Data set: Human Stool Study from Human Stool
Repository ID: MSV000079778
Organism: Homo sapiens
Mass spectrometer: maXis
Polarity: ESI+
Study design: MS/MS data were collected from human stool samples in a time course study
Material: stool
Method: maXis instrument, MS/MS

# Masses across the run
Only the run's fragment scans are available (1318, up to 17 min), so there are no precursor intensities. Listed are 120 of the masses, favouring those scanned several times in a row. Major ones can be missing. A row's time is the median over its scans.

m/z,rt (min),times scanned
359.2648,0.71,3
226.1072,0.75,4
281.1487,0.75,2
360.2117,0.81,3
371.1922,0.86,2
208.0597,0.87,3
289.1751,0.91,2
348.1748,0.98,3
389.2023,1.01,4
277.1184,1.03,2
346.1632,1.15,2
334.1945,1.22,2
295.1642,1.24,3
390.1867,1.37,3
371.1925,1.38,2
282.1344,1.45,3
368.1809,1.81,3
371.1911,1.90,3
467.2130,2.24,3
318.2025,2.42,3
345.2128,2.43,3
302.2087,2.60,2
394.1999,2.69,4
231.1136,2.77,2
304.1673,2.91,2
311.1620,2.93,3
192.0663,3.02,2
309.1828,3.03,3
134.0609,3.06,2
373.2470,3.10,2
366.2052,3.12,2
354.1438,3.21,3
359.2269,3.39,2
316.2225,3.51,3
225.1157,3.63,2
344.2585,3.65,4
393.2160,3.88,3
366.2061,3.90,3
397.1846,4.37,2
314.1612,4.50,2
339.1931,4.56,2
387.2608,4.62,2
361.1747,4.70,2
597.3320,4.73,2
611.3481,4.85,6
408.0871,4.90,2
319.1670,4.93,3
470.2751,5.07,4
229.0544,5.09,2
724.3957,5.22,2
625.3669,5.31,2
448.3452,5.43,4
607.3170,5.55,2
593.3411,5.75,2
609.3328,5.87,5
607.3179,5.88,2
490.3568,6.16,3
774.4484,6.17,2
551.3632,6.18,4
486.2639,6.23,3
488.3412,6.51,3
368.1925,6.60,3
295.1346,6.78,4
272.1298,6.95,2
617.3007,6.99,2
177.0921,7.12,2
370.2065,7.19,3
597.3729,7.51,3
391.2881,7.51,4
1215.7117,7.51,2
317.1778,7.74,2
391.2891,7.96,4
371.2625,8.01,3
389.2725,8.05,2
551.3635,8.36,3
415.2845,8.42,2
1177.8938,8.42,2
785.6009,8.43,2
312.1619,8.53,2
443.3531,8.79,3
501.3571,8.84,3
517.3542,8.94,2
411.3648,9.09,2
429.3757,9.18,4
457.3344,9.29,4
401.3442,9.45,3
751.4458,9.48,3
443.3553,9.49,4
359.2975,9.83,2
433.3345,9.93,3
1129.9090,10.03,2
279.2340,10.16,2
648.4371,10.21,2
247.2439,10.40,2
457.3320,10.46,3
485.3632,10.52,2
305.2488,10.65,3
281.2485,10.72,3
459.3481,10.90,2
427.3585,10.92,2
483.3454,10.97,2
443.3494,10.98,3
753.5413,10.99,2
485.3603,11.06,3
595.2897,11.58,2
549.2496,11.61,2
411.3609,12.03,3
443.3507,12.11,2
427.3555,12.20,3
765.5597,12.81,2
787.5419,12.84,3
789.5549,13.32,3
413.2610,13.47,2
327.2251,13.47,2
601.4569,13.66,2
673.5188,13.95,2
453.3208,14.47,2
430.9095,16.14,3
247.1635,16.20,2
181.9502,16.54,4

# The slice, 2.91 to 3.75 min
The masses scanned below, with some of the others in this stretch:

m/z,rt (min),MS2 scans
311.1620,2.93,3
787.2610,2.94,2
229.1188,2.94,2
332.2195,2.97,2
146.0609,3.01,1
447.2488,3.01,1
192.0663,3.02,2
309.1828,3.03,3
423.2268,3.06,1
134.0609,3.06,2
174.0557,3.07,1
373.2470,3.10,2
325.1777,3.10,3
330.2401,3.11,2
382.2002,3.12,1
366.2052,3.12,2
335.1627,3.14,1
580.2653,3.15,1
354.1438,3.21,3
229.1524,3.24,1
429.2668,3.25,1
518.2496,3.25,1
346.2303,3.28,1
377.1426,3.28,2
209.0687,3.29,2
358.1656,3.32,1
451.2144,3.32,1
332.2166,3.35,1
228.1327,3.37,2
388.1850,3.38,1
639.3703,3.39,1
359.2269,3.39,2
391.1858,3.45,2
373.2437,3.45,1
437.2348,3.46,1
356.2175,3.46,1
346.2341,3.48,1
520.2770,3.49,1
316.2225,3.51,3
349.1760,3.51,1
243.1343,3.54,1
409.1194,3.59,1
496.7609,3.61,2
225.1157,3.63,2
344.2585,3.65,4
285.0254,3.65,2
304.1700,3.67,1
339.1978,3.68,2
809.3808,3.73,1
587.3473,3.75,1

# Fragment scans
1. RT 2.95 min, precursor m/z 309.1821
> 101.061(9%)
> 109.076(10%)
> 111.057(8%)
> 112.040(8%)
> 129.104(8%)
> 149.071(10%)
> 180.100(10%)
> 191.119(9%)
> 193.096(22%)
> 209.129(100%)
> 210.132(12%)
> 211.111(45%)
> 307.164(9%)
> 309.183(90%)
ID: By mass alone: 112.040 C5H6NO2+, 109.076 C6H9N2+, 101.061 C5H9O2+. No formula scored well. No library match.

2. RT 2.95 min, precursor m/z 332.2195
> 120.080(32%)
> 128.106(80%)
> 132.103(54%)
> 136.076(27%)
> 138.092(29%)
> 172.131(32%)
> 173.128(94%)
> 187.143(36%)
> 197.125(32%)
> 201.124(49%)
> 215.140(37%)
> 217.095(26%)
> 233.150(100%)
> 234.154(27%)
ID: By mass alone: 138.092 C8H12NO+, 132.103 C6H14NO2+. No formula scored well. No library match.

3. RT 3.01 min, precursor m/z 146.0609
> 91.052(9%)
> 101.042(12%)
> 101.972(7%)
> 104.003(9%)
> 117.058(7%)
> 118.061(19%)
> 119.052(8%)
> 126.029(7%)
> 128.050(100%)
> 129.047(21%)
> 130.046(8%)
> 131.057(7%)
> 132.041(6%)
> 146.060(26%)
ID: The ion is C9H8NO+. This scan alone may not settle the call.
Peak assignments:
m/z 128.050 C9H6N+ (loss of H2O)
m/z 146.060 C9H8NO+ precursor

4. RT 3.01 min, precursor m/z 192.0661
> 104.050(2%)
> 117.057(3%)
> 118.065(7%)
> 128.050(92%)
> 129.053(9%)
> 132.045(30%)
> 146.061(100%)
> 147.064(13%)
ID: Level 2: (2-oxo-2,3-dihydro-1H-indol-3-yl)acetic acid | C10H9NO3 | [M+H]+ | O=C(O)CC1C(O)=Nc2ccccc21 Regioisomers cannot be ruled out by MS2. Compound class: Indoles and derivatives.
Peak assignments:
m/z 104.050 C7H6N+ (loss of C3H4O3)
m/z 118.065 C8H8N+ (loss of C2H2O3)
m/z 128.050 C9H6N+ (loss of CH2O2 + H2O)
m/z 132.045 C8H6NO+ from *C1C(O)=Nc2ccccc21
m/z 146.061 C9H8NO+ (loss of CH2O2)

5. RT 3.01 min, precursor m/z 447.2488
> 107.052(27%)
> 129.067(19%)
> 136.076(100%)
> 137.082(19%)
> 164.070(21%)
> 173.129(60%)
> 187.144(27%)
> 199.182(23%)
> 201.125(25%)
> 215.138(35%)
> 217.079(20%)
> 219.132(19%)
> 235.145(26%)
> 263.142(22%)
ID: No formula scored well. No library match.

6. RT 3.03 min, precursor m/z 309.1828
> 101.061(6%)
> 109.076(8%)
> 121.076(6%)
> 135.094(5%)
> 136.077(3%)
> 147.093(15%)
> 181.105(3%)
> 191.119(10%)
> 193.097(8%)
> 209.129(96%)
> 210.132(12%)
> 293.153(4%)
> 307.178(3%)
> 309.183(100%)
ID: Best ion formula, uncertain: C16H25N2O4+.
Peak assignments:
m/z 109.076 C6H9N2+
m/z 121.076 C7H9N2+
m/z 147.093 C9H11N2+
m/z 191.119 C11H15N2O+
m/z 193.097 C10H13N2O2+
m/z 209.129 C11H17N2O2+

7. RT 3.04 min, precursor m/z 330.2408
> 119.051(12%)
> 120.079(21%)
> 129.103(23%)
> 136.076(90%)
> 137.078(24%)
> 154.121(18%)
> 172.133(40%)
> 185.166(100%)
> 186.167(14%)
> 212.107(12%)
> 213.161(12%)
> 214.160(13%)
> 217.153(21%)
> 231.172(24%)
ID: Best ion formula, uncertain: C16H32N3O4+. This scan alone may not settle the call.
Ranked candidates for C16H31N3O4 [M+H]+:
Val-Val-Ile, CCC(C)C(NC(=O)C(NC(=O)C(N)C(C)C)C(C)C)C(=O)O (0.14)
something else (0.86)
Peak assignments:
m/z 129.103 C6H13N2O+
m/z 136.076 C8H10NO+
m/z 185.166 C10H21N2O+
m/z 213.161 C11H21N2O2+
m/z 214.160 C15H20N+
m/z 231.172 C11H23N2O3+ (loss of C5H9NO)

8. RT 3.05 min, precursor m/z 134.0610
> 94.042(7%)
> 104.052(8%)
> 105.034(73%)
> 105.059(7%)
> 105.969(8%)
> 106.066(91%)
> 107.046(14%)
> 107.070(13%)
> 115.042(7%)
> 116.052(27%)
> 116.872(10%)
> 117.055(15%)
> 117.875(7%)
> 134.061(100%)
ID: Likely formula C8H7NO ([M+H]+, ion C8H8NO+). This scan alone may not settle the call.
Ranked candidates for C8H7NO [M+H]+:
2-Oxindole, O=C1Cc2ccccc2N1 (0.18)
5-hydroxyindole, Oc1ccc2[nH]ccc2c1 (0.04)
2H-1,2-benzoxazine, C1=Cc2ccccc2ON1 (0.03)
4-Hydroxyindole, Oc1cccc2[nH]ccc12 (0.03)
something else (0.72)
Peak assignments:
m/z 105.034 C7H5O+ (loss of CH3N)
m/z 106.066 C7H8N+ (loss of CO)
m/z 134.061 C8H8NO+ precursor

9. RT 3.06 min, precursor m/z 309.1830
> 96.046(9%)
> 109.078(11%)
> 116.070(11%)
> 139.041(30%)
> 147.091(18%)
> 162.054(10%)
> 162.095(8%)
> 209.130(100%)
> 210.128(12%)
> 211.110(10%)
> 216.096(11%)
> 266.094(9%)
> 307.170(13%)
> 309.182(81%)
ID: Best ion formula, uncertain: C16H25N2O4+.
Peak assignments:
m/z 96.046 C5H6NO+
m/z 116.070 C5H10NO2+
m/z 147.091 C9H11N2+
m/z 209.130 C11H17N2O2+
m/z 210.128 C15H16N+
m/z 211.110 C10H15N2O3+ (loss of C6H10O)
m/z 309.182 C16H25N2O4+ precursor

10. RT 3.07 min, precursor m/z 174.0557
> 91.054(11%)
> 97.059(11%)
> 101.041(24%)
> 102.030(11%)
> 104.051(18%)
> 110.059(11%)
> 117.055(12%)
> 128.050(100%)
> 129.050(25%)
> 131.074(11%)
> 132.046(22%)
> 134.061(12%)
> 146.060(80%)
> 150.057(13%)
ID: Comes out with scan 4, and together they fit one molecule, C10H9NO3, as [M+H]+ there and [M+H-H2O]+ here. So this ion is probably C10H8NO2+.
Ranked candidates for C10H7NO2 [M+H]+:
2-quinolinecarboxylic acid, O=C(O)c1ccc2ccccc2n1 (0.22)
1-Nitroso-2-naphthol, O=Nc1c(O)ccc2ccccc12 (0.09)
something else (0.69)
Peak assignments:
m/z 91.054 C7H7+ (loss of C3HNO2)
m/z 104.051 C7H6N+ (loss of C3H2O2)
m/z 128.050 C9H6N+ (loss of CH2O2)
m/z 132.046 C8H6NO+ (loss of C2H2O)
m/z 146.060 C9H8NO+ (loss of CO)

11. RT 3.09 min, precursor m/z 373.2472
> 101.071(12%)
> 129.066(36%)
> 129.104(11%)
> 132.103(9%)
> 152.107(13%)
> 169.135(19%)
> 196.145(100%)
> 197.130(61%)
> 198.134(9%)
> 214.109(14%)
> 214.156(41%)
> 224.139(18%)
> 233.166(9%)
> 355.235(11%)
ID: Likely formula C17H32N4O5 ([M+H]+, ion C17H33N4O5+). This scan alone may not settle the call.
Peak assignments:
m/z 101.071 C4H9N2O+
m/z 129.066 C5H9N2O2+
m/z 129.104 C6H13N2O+
m/z 132.103 C6H14NO2+
m/z 152.107 C9H14NO+
m/z 169.135 C9H17N2O+
m/z 196.145 C10H18N3O+
m/z 197.130 C10H17N2O2+
m/z 214.109 C10H16NO4+
m/z 214.156 C10H20N3O2+
m/z 224.139 C11H18N3O2+
m/z 233.166 C14H21N2O+
m/z 355.235 C17H31N4O4+ (loss of H2O)

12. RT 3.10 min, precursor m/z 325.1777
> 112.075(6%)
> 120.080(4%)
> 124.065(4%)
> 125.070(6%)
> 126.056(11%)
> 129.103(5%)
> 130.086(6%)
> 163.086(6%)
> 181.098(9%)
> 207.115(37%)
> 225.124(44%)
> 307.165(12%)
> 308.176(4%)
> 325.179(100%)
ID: Likely formula C16H24N2O5 ([M+H]+, ion C16H25N2O5+). This scan alone may not settle the call.
Peak assignments:
m/z 112.075 C6H10NO+
m/z 126.056 C6H8NO2+
m/z 129.103 C6H13N2O+
m/z 130.086 C6H12NO2+
m/z 181.098 C9H13N2O2+
m/z 207.115 C11H15N2O2+
m/z 225.124 C11H17N2O3+
m/z 307.165 C16H23N2O4+ (loss of H2O)
m/z 325.179 C16H25N2O5+ precursor

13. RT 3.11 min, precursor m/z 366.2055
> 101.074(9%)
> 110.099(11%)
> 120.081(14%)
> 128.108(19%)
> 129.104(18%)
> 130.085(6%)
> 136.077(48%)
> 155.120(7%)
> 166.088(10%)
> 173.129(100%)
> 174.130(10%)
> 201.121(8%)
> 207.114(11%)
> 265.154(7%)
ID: Likely formula C18H27N3O5 ([M+H]+, ion C18H28N3O5+). This scan alone may not settle the call.
Ranked candidates for C18H27N3O5 [M+H]+:
Tyr-Ala-Leu, CC(C)CC(NC(=O)C(C)NC(=O)C(N)Cc1ccc(O)cc1)C(=O)O (0.14)
Tyr-Leu-Ala, CC(C)CC(NC(=O)C(N)Cc1ccc(O)cc1)C(=O)NC(C)C(=O)O (0.06)
Ile-Tyr-Ala, CCC(C)C(N)C(=O)NC(Cc1ccc(O)cc1)C(=O)NC(C)C(=O)O (0.05)
Tyr-Ile-Ala, CCC(C)C(NC(=O)C(N)Cc1ccc(O)cc1)C(=O)NC(C)C(=O)O (0.04)
Ala-Tyr-Ile, CCC(C)C(NC(=O)C(Cc1ccc(O)cc1)NC(=O)C(C)N)C(=O)O (0.04)
something else (0.67)
Peak assignments:
m/z 120.081 C8H10N+
m/z 128.108 C7H14NO+
m/z 129.104 C6H13N2O+
m/z 136.077 C8H10NO+
m/z 166.088 C9H12NO2+
m/z 173.129 C8H17N2O2+
m/z 207.114 C11H15N2O2+
m/z 265.154 C14H21N2O3+

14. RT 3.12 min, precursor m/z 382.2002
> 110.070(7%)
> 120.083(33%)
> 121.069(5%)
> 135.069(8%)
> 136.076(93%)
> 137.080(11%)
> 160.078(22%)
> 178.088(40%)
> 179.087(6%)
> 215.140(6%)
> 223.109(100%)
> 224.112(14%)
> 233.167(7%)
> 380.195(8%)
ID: Likely formula C18H27N3O6 ([M+H]+, ion C18H28N3O6+).
Ranked candidates for C18H27N3O6 [M+H]+:
Ser-Tyr-Leu, CC(C)CC(NC(=O)C(Cc1ccc(O)cc1)NC(=O)C(N)CO)C(=O)O (0.08)
Ser-Tyr-Ile, CCC(C)C(NC(=O)C(Cc1ccc(O)cc1)NC(=O)C(N)CO)C(=O)O (0.07)
Tyr-Ser-Leu, CC(C)CC(NC(=O)C(CO)NC(=O)C(N)Cc1ccc(O)cc1)C(=O)O (0.03)
something else (0.82)
Peak assignments:
m/z 136.076 C8H10NO+
m/z 178.088 C10H12NO2+
m/z 179.087 C14H11+
m/z 215.140 C10H19N2O3+
m/z 223.109 C11H15N2O3+
m/z 233.167 C14H21N2O+

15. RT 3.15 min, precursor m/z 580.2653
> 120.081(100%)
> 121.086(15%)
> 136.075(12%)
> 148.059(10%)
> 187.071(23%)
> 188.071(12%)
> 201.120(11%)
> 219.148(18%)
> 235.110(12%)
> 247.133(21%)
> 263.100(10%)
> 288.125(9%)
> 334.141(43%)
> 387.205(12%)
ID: Best ion formula, uncertain: C26H38N5O10+.
Ranked candidates for C26H37N5O10 [M+H]+:
CC(C)CC(NC(=O)CN)C(=O)NC(Cc1ccccc1)C(=O)NC(CCC(=O)O)C(=O)NC(CC(=O)O)C(=O)O (0.06)
CC(C)C(NC(=O)C(Cc1ccccc1)NC(=O)C(CCC(=O)O)NC(=O)CN)C(=O)NC(CCC(=O)O)C(=O)O (in silico) (0.05)
CC(C)C(NC(=O)C(CCC(=O)O)NC(=O)C(Cc1ccccc1)NC(=O)C(CCC(=O)O)NC(=O)CN)C(=O)O (in silico) (0.03)
something else (0.86)
Peak assignments:
m/z 120.081 C8H10N+
m/z 136.075 C8H10NO+
m/z 187.071 C5H9N5O3+•
m/z 188.071 C11H10NO2+
m/z 235.110 C12H15N2O3+
m/z 247.133 C15H19O3+
m/z 263.100 C8H15N4O6+
m/z 334.141 C16H20N3O5+

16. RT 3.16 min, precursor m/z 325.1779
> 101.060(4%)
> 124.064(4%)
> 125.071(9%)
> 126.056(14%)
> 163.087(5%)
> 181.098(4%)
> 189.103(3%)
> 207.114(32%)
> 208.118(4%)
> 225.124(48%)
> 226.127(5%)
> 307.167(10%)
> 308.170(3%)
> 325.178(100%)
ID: Likely formula C16H24N2O5 ([M+H]+, ion C16H25N2O5+). This scan alone may not settle the call.
Peak assignments:
m/z 101.060 C5H9O2+
m/z 125.071 C6H9N2O+
m/z 126.056 C6H8NO2+
m/z 163.087 C9H11N2O+
m/z 181.098 C9H13N2O2+
m/z 189.103 C11H13N2O+
m/z 207.114 C11H15N2O2+
m/z 225.124 C11H17N2O3+
m/z 307.167 C16H23N2O4+ (loss of H2O)
m/z 325.178 C16H25N2O5+ precursor

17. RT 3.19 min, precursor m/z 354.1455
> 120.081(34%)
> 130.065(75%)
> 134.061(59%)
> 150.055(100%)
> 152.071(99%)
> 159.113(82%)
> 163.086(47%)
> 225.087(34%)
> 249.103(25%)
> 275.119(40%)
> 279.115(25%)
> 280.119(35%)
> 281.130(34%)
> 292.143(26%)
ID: Reads as metal adduct ion.

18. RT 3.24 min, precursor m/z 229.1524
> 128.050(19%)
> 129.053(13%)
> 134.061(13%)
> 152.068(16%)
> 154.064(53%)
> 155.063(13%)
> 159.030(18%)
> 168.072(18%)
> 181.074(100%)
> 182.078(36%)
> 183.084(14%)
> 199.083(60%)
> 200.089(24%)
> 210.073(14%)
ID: No formula scored well. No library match.

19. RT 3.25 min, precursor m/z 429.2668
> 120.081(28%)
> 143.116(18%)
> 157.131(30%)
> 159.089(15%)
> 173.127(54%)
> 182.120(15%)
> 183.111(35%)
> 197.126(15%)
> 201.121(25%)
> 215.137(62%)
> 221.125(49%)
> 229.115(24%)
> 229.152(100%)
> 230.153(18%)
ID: The ion at 215.137 would be the monomer if this is a proton-bound dimer. By mass alone: 120.081 C8H10N+. Possible markers: 120.081 (phenylalanine immonium). No formula scored well. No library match.

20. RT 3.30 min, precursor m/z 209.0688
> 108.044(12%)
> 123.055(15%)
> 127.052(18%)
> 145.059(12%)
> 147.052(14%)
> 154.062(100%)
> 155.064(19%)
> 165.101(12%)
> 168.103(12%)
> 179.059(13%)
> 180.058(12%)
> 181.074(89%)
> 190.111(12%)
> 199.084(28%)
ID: Mass differences fit CO to 181.074. No formula scored well. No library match.

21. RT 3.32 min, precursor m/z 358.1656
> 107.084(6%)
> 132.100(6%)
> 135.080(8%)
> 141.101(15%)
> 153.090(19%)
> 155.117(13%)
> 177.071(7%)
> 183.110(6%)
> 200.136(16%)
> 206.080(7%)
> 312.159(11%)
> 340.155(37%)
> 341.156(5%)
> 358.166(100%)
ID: Mass differences fit H2O to 340.155, CH2O2 to 312.159. No formula scored well. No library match.

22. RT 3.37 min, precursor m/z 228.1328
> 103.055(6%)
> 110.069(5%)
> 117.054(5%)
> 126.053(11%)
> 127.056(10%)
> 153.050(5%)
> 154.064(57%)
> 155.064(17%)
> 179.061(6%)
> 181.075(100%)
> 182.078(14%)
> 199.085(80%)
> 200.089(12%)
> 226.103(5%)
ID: No formula scored well. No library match.

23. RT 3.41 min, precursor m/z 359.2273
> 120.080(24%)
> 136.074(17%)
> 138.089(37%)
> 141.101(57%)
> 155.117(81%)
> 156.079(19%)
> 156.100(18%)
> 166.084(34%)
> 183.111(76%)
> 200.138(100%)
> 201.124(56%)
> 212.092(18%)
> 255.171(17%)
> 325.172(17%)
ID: No formula scored well. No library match.

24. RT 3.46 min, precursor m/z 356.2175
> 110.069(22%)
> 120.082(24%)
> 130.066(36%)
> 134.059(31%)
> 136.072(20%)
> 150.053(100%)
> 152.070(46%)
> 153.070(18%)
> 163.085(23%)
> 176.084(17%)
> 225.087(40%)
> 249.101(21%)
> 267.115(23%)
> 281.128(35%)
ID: By mass alone: 130.066 C9H8N+, 120.082 C8H10N+. Possible markers: 130.066 (indole methylene), 120.082 (phenylalanine immonium). No formula scored well. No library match.

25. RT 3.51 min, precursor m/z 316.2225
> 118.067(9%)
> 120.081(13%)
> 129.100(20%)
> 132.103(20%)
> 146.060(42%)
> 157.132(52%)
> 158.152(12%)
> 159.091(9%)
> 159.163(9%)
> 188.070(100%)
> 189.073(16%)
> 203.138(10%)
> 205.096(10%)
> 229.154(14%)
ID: By mass alone: 132.103 C6H14NO2+. No formula scored well. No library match.

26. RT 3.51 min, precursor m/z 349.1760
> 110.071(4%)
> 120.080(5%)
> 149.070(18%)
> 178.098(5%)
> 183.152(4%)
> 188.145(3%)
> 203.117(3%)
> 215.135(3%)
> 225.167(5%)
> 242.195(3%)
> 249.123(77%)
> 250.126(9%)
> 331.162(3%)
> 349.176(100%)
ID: Best ion formula, uncertain: C18H25N2O5+. This scan alone may not settle the call.
Peak assignments:
m/z 249.123 C13H17N2O3+
m/z 349.176 C18H25N2O5+ precursor

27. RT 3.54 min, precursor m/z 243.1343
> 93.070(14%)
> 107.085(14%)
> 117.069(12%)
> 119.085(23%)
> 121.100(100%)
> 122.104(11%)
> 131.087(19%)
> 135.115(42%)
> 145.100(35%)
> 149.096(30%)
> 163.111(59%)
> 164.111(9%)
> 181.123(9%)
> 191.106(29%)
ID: By mass alone: 119.085 C9H11+, 93.070 C7H9+. No formula scored well. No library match.

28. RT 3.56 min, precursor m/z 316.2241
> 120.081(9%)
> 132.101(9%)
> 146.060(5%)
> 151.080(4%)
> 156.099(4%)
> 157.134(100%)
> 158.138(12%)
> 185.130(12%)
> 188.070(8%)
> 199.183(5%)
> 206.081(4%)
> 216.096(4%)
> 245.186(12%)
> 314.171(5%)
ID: Likely formula C15H29N3O4 ([M+H]+, ion C15H30N3O4+).
Ranked candidates for C15H29N3O4 [M+H]+:
Ala-Leu-Leu, CC(C)CC(NC(=O)C(CC(C)C)NC(=O)C(C)N)C(=O)O (0.19)
Ala-Leu-Ile, CCC(C)C(NC(=O)C(CC(C)C)NC(=O)C(C)N)C(=O)O (0.09)
Ala-Ile-Ile, CCC(C)C(NC(=O)C(NC(=O)C(C)N)C(C)CC)C(=O)O (0.09)
Ala-Ile-Leu, CCC(C)C(NC(=O)C(C)N)C(=O)NC(CC(C)C)C(=O)O (0.06)
something else (0.57)
Peak assignments:
m/z 120.081 C8H10N+
m/z 146.060 C9H8NO+
m/z 157.134 C8H17N2O+
m/z 185.130 C9H17N2O2+
m/z 199.183 C11H23N2O+
m/z 245.186 C12H25N2O3+ (loss of C3H5NO)

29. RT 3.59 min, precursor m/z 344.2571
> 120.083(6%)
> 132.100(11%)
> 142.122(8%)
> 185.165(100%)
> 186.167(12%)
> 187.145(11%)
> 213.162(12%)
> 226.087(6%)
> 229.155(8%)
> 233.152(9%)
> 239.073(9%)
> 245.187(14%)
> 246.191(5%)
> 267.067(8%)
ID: Likely formula C17H33N3O4 ([M+H]+, ion C17H34N3O4+).
Ranked candidates for C17H33N3O4 [M+H]+:
Val-Ile-Ile, CCC(C)C(NC(=O)C(NC(=O)C(N)C(C)C)C(C)CC)C(=O)O (0.28)
Val-Leu-Ile, CCC(C)C(NC(=O)C(CC(C)C)NC(=O)C(N)C(C)C)C(=O)O (0.14)
Val-Ile-Leu, CCC(C)C(NC(=O)C(N)C(C)C)C(=O)NC(CC(C)C)C(=O)O (0.06)
Val-Leu-Leu, CC(C)CC(NC(=O)C(CC(C)C)NC(=O)C(N)C(C)C)C(=O)O (0.03)
something else (0.49)
Peak assignments:
m/z 185.165 C10H21N2O+
m/z 187.145 C9H19N2O2+
m/z 213.162 C11H21N2O2+
m/z 229.155 C11H21N2O3+
m/z 233.152 C10H21N2O4+
m/z 245.187 C12H25N2O3+ (loss of C5H9NO)

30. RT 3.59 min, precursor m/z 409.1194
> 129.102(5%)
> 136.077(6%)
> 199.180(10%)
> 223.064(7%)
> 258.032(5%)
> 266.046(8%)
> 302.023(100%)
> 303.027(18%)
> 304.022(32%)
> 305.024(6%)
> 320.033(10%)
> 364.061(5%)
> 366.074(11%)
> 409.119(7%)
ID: Best ion formula, uncertain: C19H22ClN2O6+. Much of the strong signal is not assigned to this ion.

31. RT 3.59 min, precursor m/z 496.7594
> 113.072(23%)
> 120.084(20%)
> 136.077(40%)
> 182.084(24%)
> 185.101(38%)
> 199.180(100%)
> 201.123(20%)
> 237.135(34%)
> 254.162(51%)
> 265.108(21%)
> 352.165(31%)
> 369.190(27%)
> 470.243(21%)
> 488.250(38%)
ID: By mass alone: 136.077 C8H10NO+, 113.072 C5H9N2O+. Possible markers: 136.077 (tyrosine immonium). No formula scored well. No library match.

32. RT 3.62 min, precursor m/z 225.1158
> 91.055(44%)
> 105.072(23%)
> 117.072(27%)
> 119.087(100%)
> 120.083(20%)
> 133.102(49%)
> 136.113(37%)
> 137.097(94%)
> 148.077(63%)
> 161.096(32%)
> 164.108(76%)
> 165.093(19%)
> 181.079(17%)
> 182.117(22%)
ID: By mass alone: 136.113 C9H14N+, 133.102 C10H13+, 119.087 C9H11+, 91.055 C7H7+. Possible markers: 91.055 (benzyl or tropylium). No formula scored well. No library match.

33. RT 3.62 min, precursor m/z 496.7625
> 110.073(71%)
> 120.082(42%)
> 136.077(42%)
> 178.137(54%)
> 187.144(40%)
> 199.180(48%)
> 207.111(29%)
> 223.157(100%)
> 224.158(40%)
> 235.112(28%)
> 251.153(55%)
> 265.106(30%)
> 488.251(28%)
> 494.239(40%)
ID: By mass alone: 136.077 C8H10NO+. Possible markers: 136.077 (tyrosine immonium). No formula scored well. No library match.

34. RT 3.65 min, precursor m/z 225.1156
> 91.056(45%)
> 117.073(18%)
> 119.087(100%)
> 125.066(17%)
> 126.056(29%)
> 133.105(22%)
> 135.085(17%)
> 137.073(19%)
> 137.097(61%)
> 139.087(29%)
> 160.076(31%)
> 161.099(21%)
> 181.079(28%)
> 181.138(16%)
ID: Mass differences fit CH2O2 + H2O to 161.099. By mass alone: 119.087 C9H11+. No formula scored well. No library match.

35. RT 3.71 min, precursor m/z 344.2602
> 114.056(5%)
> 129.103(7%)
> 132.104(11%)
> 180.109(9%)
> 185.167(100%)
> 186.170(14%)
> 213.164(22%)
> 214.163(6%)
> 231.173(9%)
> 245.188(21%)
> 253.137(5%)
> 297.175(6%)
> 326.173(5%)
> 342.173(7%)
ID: Best ion formula, uncertain: C22H34NO2+. Much of the strong signal is not assigned to this ion.

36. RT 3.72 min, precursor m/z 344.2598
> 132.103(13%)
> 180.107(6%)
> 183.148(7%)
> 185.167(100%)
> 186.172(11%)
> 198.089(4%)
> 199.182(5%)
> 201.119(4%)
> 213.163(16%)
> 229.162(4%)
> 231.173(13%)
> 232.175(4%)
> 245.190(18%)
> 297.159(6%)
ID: Best ion formula, uncertain: C22H34NO2+. This scan alone may not settle the call. Much of the strong signal is not assigned to this ion.

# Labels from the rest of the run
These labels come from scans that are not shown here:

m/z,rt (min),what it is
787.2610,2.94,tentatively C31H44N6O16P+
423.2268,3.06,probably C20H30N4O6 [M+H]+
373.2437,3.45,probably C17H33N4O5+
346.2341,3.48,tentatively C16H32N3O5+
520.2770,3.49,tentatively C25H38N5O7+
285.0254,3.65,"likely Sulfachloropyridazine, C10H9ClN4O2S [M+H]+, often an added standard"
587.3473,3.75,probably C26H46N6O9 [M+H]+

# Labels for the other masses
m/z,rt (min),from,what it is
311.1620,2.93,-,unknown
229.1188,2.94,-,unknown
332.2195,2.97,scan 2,unknown
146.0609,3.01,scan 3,probably C9H8NO+
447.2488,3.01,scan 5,unknown
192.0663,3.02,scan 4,"putatively (2-oxo-2,3-dihydro-1H-indol-3-yl)acetic acid, C10H9NO3 [M+H]+"
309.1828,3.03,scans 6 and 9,tentatively C16H25N2O4+
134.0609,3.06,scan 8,probably C8H7NO [M+H]+
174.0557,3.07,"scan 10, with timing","probably [M+H-H2O]+ of the molecule that gives 192.0663 (putatively (2-oxo-2,3-dihydro-1H-indol-3-yl)acetic acid)"
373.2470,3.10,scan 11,probably C17H32N4O5 [M+H]+
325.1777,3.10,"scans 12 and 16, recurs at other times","probably C16H24N2O5 [M+H]+ (perhaps background, or a peak's tail)"
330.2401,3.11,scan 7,tentatively C16H32N3O4+
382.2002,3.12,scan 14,probably C18H27N3O6 [M+H]+
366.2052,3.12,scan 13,probably C18H27N3O5 [M+H]+
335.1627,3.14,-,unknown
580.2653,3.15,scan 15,tentatively C26H38N5O10+
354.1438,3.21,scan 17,probably a metal adduct ion
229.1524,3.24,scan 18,unknown
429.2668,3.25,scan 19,unknown
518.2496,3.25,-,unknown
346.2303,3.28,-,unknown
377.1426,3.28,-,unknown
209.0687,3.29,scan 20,unknown
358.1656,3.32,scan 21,unknown
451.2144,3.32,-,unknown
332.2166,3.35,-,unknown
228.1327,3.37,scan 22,unknown
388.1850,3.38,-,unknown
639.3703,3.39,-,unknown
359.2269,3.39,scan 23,unknown
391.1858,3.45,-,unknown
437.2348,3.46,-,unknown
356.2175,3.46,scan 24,unknown
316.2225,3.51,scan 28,probably C15H29N3O4 [M+H]+
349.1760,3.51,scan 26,tentatively C18H25N2O5+
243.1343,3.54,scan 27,unknown
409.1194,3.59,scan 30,tentatively C19H22ClN2O6+ (the spectrum may be mixed)
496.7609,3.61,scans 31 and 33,unknown
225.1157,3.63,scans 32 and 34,unknown
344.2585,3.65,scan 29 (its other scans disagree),probably C17H33N3O4 [M+H]+
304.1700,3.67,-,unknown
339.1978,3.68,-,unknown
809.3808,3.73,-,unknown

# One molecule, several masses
- At 3.02 min, 2 masses probably come from one molecule, putatively (2-oxo-2,3-dihydro-1H-indol-3-yl)acetic acid (C10H9NO3): 192.0663 [M+H]+ and 174.0557 [M+H-H2O]+.